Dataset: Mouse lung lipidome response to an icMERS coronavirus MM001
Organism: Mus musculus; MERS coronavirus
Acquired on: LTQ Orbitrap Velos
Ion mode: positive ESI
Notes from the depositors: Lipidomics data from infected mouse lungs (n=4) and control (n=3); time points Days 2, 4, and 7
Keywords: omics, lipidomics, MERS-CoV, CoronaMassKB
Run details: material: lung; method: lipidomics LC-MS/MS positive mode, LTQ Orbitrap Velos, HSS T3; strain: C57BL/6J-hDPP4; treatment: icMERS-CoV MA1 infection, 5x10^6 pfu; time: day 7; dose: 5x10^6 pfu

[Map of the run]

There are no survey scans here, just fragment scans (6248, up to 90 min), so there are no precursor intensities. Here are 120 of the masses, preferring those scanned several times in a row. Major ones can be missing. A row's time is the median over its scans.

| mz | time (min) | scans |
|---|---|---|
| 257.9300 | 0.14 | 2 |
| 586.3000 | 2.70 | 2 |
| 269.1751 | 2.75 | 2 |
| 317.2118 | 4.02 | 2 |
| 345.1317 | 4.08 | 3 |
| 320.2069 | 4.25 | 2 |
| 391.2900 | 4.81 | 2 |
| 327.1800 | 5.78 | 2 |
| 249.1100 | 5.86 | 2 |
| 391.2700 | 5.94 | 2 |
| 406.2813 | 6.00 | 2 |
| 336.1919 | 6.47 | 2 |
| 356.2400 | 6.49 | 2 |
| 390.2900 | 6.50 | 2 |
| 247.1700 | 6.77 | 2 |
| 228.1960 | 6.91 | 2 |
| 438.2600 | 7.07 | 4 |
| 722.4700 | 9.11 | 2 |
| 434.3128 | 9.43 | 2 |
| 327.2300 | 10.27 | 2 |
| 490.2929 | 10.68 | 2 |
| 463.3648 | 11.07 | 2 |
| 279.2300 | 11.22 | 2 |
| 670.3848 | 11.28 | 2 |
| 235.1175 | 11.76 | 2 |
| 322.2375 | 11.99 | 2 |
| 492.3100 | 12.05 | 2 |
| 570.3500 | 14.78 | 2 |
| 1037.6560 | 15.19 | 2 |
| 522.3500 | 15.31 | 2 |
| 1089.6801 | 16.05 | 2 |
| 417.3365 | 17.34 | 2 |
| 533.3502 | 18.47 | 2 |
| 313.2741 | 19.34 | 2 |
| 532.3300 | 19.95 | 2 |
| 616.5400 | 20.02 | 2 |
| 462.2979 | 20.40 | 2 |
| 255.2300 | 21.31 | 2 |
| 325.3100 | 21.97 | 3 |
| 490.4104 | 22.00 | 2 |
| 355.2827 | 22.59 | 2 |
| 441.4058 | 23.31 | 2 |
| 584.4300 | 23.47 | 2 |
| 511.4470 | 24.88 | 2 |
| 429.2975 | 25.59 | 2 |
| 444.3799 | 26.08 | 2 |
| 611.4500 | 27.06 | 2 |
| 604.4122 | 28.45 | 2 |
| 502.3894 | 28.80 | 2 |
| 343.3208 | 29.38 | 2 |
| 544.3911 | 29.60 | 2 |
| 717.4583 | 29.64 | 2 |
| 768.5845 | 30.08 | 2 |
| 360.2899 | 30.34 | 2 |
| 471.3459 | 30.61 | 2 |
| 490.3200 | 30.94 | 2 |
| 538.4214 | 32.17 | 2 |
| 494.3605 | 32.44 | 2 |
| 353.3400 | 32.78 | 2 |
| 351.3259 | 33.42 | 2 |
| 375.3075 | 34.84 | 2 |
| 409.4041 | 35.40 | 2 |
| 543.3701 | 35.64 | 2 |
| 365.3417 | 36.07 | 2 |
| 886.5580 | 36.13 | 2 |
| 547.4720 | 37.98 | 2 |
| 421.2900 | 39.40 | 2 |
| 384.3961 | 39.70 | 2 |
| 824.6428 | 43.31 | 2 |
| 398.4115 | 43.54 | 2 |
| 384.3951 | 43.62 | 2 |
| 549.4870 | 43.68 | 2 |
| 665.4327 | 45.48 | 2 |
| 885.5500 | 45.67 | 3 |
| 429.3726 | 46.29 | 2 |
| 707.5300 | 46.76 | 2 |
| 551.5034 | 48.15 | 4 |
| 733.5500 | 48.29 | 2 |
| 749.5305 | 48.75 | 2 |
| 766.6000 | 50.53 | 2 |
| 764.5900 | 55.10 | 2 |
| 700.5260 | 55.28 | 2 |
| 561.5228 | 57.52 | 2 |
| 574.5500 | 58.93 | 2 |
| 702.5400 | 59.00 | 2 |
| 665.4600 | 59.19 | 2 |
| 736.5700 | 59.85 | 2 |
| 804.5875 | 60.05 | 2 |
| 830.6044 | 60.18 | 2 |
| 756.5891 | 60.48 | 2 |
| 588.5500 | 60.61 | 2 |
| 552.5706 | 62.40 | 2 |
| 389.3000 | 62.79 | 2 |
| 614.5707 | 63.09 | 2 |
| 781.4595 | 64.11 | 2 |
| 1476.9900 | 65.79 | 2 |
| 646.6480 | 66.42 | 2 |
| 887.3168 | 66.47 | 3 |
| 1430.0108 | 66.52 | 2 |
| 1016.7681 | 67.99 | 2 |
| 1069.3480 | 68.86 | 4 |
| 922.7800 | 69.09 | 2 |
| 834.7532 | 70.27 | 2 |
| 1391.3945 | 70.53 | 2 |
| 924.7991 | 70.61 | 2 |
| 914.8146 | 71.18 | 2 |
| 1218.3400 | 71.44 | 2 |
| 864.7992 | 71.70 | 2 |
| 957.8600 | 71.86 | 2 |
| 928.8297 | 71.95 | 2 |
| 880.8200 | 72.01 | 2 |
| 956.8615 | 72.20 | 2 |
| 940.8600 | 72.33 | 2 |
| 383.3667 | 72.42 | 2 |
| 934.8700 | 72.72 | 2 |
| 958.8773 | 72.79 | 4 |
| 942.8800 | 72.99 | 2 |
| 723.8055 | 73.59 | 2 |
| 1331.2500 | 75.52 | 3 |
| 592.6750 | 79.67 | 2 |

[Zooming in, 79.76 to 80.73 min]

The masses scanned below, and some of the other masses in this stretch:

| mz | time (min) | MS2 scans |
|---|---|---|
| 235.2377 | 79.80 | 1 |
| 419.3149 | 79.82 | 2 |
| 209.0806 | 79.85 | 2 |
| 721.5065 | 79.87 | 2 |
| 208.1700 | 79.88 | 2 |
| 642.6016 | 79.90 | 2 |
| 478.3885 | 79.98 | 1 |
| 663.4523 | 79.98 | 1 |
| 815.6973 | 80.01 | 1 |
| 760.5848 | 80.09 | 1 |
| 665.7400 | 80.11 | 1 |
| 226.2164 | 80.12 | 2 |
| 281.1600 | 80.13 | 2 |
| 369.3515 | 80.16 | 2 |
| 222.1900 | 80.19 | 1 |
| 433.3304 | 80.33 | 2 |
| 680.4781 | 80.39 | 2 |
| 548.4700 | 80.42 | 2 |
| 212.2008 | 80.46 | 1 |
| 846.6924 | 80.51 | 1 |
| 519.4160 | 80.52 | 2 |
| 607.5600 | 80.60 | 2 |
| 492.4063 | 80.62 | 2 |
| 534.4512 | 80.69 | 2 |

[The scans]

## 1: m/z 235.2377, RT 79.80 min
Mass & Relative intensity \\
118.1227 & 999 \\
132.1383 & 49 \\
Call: Composition C12H31N2O2+; not identified further. Confidence 0.97.
Peak formulas, by exact mass:
132.1383 C7H18NO+ (loss of C5H13NO)
118.1227 C6H16NO+ (loss of C6H15NO)

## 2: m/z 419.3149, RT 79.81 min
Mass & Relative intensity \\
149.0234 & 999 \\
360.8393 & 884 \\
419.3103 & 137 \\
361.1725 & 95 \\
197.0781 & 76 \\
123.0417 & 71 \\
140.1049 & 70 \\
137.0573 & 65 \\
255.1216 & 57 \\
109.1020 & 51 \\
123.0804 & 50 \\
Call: Tentatively Diisononyl phthalate, CC(C)CCCCCCOC(=O)c1ccccc1C(=O)OCCCCCCC(C)C or a related isomer (C26H42O4, [M+H]+). Confidence 0.51. Likely class: Benzene and substituted derivatives. This scan alone may not settle the call.
Peak formulas, by exact mass:
149.0234 C8H5O3+
123.0804 C8H11O+
109.1020 C8H13+

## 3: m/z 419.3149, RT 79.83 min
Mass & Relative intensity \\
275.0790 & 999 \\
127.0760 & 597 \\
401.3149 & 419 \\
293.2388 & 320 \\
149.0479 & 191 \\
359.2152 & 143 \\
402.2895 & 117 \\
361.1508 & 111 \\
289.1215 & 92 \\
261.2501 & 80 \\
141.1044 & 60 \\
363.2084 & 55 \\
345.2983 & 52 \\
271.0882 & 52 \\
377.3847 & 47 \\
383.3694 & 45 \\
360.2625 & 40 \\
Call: Tentative composition C26H43O4+. This scan alone may not settle the call. Much of the strong signal is not assigned to this ion.

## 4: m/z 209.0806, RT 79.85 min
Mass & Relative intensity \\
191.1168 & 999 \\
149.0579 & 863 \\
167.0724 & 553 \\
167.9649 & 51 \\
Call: Ion C11H13O4+, likely [M+H]+ of C11H12O4; structure open. Much of the strong signal is not assigned to this ion.

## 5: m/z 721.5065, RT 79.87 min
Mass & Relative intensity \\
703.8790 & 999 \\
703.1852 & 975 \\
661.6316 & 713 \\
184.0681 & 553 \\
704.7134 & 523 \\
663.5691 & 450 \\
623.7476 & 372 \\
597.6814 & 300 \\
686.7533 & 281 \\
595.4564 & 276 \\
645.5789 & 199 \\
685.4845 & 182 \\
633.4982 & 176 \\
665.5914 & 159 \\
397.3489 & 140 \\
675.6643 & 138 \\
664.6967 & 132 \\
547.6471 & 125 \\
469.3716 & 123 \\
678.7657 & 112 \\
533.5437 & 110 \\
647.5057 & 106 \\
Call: Losses from the precursor: 2 H2O to 685.4845, C2H2O3 to 647.5057.

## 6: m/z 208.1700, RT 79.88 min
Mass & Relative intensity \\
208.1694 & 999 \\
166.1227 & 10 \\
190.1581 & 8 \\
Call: Ion C13H22NO+, likely [M+H]+ of C13H21NO; structure open. Confidence 0.84.
Peak formulas, by exact mass:
208.1694 C13H22NO+ (precursor)
190.1581 C13H20N+ (loss of H2O)
166.1227 C10H16NO+ (loss of C3H6)

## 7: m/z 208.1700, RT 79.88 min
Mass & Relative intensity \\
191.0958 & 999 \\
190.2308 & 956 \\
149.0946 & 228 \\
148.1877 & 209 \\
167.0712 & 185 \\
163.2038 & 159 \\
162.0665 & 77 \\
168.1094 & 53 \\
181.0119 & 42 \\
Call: Tentative composition C13H22NO+. This scan alone may not settle the call. Much of the strong signal is not assigned to this ion.

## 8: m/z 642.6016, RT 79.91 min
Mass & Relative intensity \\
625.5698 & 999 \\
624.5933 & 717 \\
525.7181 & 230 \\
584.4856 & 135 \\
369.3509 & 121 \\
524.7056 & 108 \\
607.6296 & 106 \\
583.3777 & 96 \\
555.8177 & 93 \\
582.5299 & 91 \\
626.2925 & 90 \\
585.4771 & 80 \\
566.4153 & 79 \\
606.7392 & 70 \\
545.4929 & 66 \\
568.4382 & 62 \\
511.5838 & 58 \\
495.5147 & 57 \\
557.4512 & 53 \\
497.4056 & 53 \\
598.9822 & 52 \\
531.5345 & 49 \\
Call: Tentative composition C39H80NO5+.

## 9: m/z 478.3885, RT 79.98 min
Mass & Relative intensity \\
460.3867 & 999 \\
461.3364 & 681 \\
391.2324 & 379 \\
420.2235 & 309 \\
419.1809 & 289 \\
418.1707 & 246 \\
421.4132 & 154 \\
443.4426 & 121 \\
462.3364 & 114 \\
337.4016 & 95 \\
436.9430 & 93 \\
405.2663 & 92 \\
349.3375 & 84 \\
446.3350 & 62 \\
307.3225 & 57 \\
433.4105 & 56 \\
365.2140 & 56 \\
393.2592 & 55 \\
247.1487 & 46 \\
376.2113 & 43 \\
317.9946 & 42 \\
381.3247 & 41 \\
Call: Tentative composition C29H52NO4+. Much of the strong signal is not assigned to this ion.

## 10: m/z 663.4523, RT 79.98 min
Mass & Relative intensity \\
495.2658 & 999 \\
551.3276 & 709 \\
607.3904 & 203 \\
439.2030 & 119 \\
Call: Likely Tris(2,4-di-tert-butylphenyl)phosphate, CC(C)(C)c1ccc(OP(=O)(Oc2ccc(C(C)(C)C)cc2C(C)(C)C)Oc2ccc(C(C)(C)C)cc2C(C)(C)C)c(C(C)(C)C)c1 (C42H63O4P, [M+H]+). Confidence 0.80. Likely class: Organic phosphoric acids and derivatives.
Peak formulas, by exact mass:
607.3904 C38H56O4P+ (loss of C4H8)
551.3276 C34H48O4P+ (loss of C8H16)
495.2658 C30H40O4P+ (loss of C12H24)
439.2030 C26H32O4P+
Structure candidates for C42H63O4P [M+H]+, most likely first:
Tris(2,4-di-tert-butylphenyl)phosphate, CC(C)(C)c1ccc(OP(=O)(Oc2ccc(C(C)(C)C)cc2C(C)(C)C)Oc2ccc(C(C)(C)C)cc2C(C)(C)C)c(C(C)(C)C)c1 (0.80)
tris(3,5-ditert-butylphenyl) phosphate, CC(C)(C)c1cc(OP(=O)(Oc2cc(C(C)(C)C)cc(C(C)(C)C)c2)Oc2cc(C(C)(C)C)cc(C(C)(C)C)c2)cc(C(C)(C)C)c1 (0.04)
other (0.16)

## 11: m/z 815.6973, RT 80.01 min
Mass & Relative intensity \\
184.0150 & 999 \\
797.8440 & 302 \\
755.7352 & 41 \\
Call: A weak lead: SM 42:1;O2, C47H96N2O6P, [M]+. Confidence 0.61.
Peak formulas, by exact mass:
184.0150 C7H7NO3P+

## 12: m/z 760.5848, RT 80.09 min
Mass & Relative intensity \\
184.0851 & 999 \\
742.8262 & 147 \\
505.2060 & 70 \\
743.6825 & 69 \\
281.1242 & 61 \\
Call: Tentative composition C42H83NO8P+. Confidence 0.84. Likely class: Glycerophospholipids.

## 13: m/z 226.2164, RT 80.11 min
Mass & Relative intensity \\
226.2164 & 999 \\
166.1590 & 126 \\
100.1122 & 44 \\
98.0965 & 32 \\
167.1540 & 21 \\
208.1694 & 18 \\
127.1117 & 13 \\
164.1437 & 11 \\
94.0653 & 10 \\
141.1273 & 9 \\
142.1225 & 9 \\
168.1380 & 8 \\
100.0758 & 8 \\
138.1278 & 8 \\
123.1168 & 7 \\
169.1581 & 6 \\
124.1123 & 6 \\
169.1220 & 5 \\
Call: Ion C14H28NO+, likely [M+H]+ of C14H27NO; structure open. Confidence 0.86.
Peak formulas, by exact mass:
226.2164 C14H28NO+ (precursor)
168.1380 C10H18NO+ (loss of C4H10)
166.1590 C11H20N+ (loss of C3H8O)
164.1437 C11H18N+
142.1225 C8H16NO+ (loss of C6H12)
141.1273 C9H17O+ (loss of C5H11N)
138.1278 C9H16N+ (loss of C5H12O)
127.1117 C8H15O+ (loss of C6H13N)
124.1123 C8H14N+ (loss of C6H14O)
123.1168 C9H15+ (loss of C5H13NO)
100.1122 C6H14N+ (loss of C8H14O)
100.0758 C5H10NO+ (loss of C9H18)
98.0965 C6H12N+ (loss of C8H16O)
94.0653 C6H8N+

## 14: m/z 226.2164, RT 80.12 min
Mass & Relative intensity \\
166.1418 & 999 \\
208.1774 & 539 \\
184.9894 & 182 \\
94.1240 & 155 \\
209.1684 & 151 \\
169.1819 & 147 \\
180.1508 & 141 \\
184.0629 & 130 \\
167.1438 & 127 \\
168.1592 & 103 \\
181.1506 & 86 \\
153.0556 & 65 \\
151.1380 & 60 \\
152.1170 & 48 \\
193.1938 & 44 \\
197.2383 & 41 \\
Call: Composition C14H28NO+; not identified further. This scan alone may not settle the call. Much of the strong signal is not assigned to this ion.

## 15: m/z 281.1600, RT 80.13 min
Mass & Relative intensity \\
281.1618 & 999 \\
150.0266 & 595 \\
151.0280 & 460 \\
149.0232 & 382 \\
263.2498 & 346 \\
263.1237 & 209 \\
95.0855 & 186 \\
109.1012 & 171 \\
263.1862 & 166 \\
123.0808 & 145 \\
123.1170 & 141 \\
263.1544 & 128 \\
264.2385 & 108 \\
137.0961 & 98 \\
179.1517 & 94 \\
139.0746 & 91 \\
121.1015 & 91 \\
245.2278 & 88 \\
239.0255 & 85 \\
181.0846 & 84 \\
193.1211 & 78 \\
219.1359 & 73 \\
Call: No annotation.

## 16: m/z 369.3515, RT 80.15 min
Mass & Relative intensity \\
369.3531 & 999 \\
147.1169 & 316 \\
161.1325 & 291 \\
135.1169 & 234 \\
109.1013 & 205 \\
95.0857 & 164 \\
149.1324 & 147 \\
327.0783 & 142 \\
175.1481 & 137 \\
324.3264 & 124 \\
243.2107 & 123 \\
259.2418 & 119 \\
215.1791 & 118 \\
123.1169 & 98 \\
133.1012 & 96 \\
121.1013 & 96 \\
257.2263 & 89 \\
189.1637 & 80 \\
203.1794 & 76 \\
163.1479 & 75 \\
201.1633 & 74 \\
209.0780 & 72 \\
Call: Composition C27H45+; not identified further. Confidence 1.00. Likely class: Steroids and steroid derivatives.
Peak formulas, by exact mass:
369.3531 C27H45+ (precursor)
259.2418 C19H31+ (loss of C8H14)
257.2263 C19H29+ (loss of C8H16)
243.2107 C18H27+ (loss of C9H18)
215.1791 C16H23+ (loss of C11H22)
203.1794 C15H23+ (loss of C12H22)
201.1633 C15H21+ (loss of C12H24)
189.1637 C14H21+ (loss of C13H24)
175.1481 C13H19+ (loss of C14H26)
163.1479 C12H19+
161.1325 C12H17+
149.1324 C11H17+
147.1169 C11H15+
135.1169 C10H15+
133.1012 C10H13+
123.1169 C9H15+
121.1013 C9H13+
109.1013 C8H13+
95.0857 C7H11+

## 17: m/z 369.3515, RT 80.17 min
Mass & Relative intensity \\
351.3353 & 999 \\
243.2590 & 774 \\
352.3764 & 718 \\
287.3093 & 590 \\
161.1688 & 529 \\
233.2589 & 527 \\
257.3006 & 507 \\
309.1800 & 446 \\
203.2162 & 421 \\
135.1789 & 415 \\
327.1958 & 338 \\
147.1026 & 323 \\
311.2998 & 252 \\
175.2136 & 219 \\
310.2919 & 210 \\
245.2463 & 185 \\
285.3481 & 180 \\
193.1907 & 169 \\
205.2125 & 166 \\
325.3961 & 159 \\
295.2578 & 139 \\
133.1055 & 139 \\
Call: Composition C27H45+; not identified further. This scan alone may not settle the call. Much of the strong signal is not assigned to this ion.

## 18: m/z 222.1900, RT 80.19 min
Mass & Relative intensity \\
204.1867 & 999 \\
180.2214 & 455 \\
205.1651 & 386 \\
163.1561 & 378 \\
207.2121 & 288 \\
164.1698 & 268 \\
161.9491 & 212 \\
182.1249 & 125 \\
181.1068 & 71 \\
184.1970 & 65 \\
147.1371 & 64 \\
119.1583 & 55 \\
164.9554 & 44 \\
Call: Losses from the precursor: NH3 to 205.1651.

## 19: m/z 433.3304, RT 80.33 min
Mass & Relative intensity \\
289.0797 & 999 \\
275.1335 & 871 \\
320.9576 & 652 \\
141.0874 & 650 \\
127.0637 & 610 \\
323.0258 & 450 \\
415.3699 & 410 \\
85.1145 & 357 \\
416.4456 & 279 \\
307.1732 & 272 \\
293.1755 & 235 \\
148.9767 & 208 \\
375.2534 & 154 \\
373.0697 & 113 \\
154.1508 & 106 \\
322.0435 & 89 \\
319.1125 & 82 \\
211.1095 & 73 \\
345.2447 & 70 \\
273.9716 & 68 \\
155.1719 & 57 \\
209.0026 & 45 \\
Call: Tentative composition C27H45O4+. Much of the strong signal is not assigned to this ion.

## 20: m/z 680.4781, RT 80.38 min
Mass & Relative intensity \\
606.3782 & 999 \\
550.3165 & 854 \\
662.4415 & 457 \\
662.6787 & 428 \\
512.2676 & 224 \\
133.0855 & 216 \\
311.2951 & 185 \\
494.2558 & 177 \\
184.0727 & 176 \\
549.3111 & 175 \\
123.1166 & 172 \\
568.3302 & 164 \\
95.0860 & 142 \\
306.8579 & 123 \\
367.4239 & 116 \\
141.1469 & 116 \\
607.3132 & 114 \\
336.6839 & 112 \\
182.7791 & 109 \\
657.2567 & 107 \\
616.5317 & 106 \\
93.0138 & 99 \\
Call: Fragments with one fitting formula: 123.1166 C9H15+, 95.0860 C7H11+.

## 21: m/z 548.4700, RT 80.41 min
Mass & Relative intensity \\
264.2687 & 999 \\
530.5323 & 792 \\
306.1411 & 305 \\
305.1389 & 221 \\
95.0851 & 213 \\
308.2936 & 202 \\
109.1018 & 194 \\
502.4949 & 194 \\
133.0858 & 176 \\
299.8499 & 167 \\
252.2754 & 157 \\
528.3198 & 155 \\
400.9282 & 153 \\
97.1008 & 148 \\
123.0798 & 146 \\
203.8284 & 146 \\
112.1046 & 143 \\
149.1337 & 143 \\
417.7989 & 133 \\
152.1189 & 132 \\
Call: Tentative composition C34H62NO4+. This scan alone may not settle the call.

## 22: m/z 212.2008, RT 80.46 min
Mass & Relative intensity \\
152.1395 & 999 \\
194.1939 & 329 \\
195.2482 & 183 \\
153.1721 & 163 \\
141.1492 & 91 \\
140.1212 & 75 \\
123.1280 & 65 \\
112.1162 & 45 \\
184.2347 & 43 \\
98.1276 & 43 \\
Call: Tentative composition C13H26NO+. Much of the strong signal is not assigned to this ion.

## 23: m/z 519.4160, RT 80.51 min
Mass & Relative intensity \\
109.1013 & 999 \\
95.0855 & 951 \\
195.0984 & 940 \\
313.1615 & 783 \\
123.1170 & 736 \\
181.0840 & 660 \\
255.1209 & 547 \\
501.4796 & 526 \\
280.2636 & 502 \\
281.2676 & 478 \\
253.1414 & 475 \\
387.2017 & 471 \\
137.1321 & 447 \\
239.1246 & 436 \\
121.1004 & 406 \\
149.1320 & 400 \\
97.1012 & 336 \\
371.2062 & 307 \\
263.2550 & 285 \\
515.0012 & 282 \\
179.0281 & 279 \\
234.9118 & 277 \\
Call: Fragments with one fitting formula: 149.1320 C11H17+, 137.1321 C10H17+, 123.1170 C9H15+, 109.1013 C8H13+, 97.1012 C7H13+, 95.0855 C7H11+.

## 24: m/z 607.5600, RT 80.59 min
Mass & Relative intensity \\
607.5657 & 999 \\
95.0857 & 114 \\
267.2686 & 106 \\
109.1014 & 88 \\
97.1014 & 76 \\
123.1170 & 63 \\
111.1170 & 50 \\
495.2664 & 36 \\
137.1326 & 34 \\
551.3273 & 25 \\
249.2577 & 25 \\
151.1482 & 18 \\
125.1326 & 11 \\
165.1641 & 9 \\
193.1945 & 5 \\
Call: Tentative composition C39H75O4+. This scan alone may not settle the call. Confidence 0.51.
Peak formulas, by exact mass:
607.5657 C39H75O4+ (precursor)
267.2686 C18H35O+
249.2577 C18H33+
193.1945 C14H25+
165.1641 C12H21+
151.1482 C11H19+
137.1326 C10H17+
125.1326 C9H17+
123.1170 C9H15+
111.1170 C8H15+
109.1014 C8H13+
97.1014 C7H13+
95.0857 C7H11+

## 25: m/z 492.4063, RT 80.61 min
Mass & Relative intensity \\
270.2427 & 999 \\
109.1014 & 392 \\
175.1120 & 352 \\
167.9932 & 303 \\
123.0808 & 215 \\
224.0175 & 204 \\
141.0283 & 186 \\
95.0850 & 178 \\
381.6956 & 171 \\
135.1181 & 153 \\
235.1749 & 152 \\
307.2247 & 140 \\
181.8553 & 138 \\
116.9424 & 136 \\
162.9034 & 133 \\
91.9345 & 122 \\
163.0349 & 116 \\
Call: Fragments with one fitting formula: 135.1181 C10H15+, 109.1014 C8H13+. Ranked ion formulas (unconfirmed): C30H54NO4+ 0.25.

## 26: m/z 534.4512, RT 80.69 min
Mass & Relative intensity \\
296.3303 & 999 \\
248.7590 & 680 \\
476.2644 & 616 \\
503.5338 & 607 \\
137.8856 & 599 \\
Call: Tentative composition C33H60NO4+.

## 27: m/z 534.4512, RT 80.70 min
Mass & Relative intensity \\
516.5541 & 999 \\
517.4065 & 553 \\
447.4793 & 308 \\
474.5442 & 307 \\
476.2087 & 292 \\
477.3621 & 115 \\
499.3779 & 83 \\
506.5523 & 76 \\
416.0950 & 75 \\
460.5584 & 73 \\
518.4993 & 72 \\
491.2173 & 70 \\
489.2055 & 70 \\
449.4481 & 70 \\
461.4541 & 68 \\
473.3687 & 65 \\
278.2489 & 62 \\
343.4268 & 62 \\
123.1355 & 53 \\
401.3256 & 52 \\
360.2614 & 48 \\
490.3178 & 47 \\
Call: Tentative composition C33H60NO4+. This scan alone may not settle the call.

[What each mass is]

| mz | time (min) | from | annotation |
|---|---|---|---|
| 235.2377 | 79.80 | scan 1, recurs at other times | C12H31N2O2+ (perhaps background, or a peak's tail) |
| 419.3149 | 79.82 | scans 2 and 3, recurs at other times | tentatively Diisononyl phthalate or an isomer, C26H42O4 [M+H]+, usually a lab contaminant (perhaps background, or a peak's tail) |
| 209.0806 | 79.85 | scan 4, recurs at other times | probably C11H12O4 [M+H]+ (the spectrum may be mixed) (perhaps background, or a peak's tail) |
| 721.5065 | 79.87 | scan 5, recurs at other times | unassigned (perhaps background, or a peak's tail) |
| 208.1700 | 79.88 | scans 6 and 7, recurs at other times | probably C13H21NO [M+H]+ (perhaps background, or a peak's tail) |
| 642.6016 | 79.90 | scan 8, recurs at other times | tentatively C39H80NO5+ (perhaps background, or a peak's tail) |
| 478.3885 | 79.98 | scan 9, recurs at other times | tentatively C29H52NO4+ (the spectrum may be mixed) (perhaps background, or a peak's tail) |
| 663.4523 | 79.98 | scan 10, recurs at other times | likely Tris(2,4-di-tert-butylphenyl)phosphate, C42H63O4P [M+H]+, usually a lab contaminant (perhaps background, or a peak's tail) |
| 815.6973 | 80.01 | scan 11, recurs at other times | tentatively SM 42:1;O2, C47H96N2O6P [M]+ (perhaps background, or a peak's tail) |
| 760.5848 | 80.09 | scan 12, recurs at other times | tentatively C42H83NO8P+ (perhaps background, or a peak's tail) |
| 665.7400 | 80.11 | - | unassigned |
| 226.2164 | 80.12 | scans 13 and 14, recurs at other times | probably C14H27NO [M+H]+ (perhaps background, or a peak's tail) |
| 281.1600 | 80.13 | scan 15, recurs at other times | unassigned (perhaps background, or a peak's tail) |
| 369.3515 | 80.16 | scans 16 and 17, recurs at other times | C27H45+ (perhaps background, or a peak's tail) |
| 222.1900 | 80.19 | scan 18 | unassigned |
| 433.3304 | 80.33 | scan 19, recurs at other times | tentatively C27H45O4+ (the spectrum may be mixed) (perhaps background, or a peak's tail) |
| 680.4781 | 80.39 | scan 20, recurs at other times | unassigned (perhaps background, or a peak's tail) |
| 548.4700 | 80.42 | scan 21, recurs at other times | tentatively C34H62NO4+ (perhaps background, or a peak's tail) |
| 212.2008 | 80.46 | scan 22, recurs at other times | tentatively C13H26NO+ (the spectrum may be mixed) (perhaps background, or a peak's tail) |
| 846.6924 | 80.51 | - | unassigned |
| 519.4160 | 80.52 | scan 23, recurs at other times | unassigned (perhaps background, or a peak's tail) |
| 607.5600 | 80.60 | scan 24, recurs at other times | tentatively C39H75O4+ (perhaps background, or a peak's tail) |
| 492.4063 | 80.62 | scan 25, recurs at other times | unassigned (perhaps background, or a peak's tail) |
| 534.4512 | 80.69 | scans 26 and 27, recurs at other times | tentatively C33H60NO4+ (perhaps background, or a peak's tail) |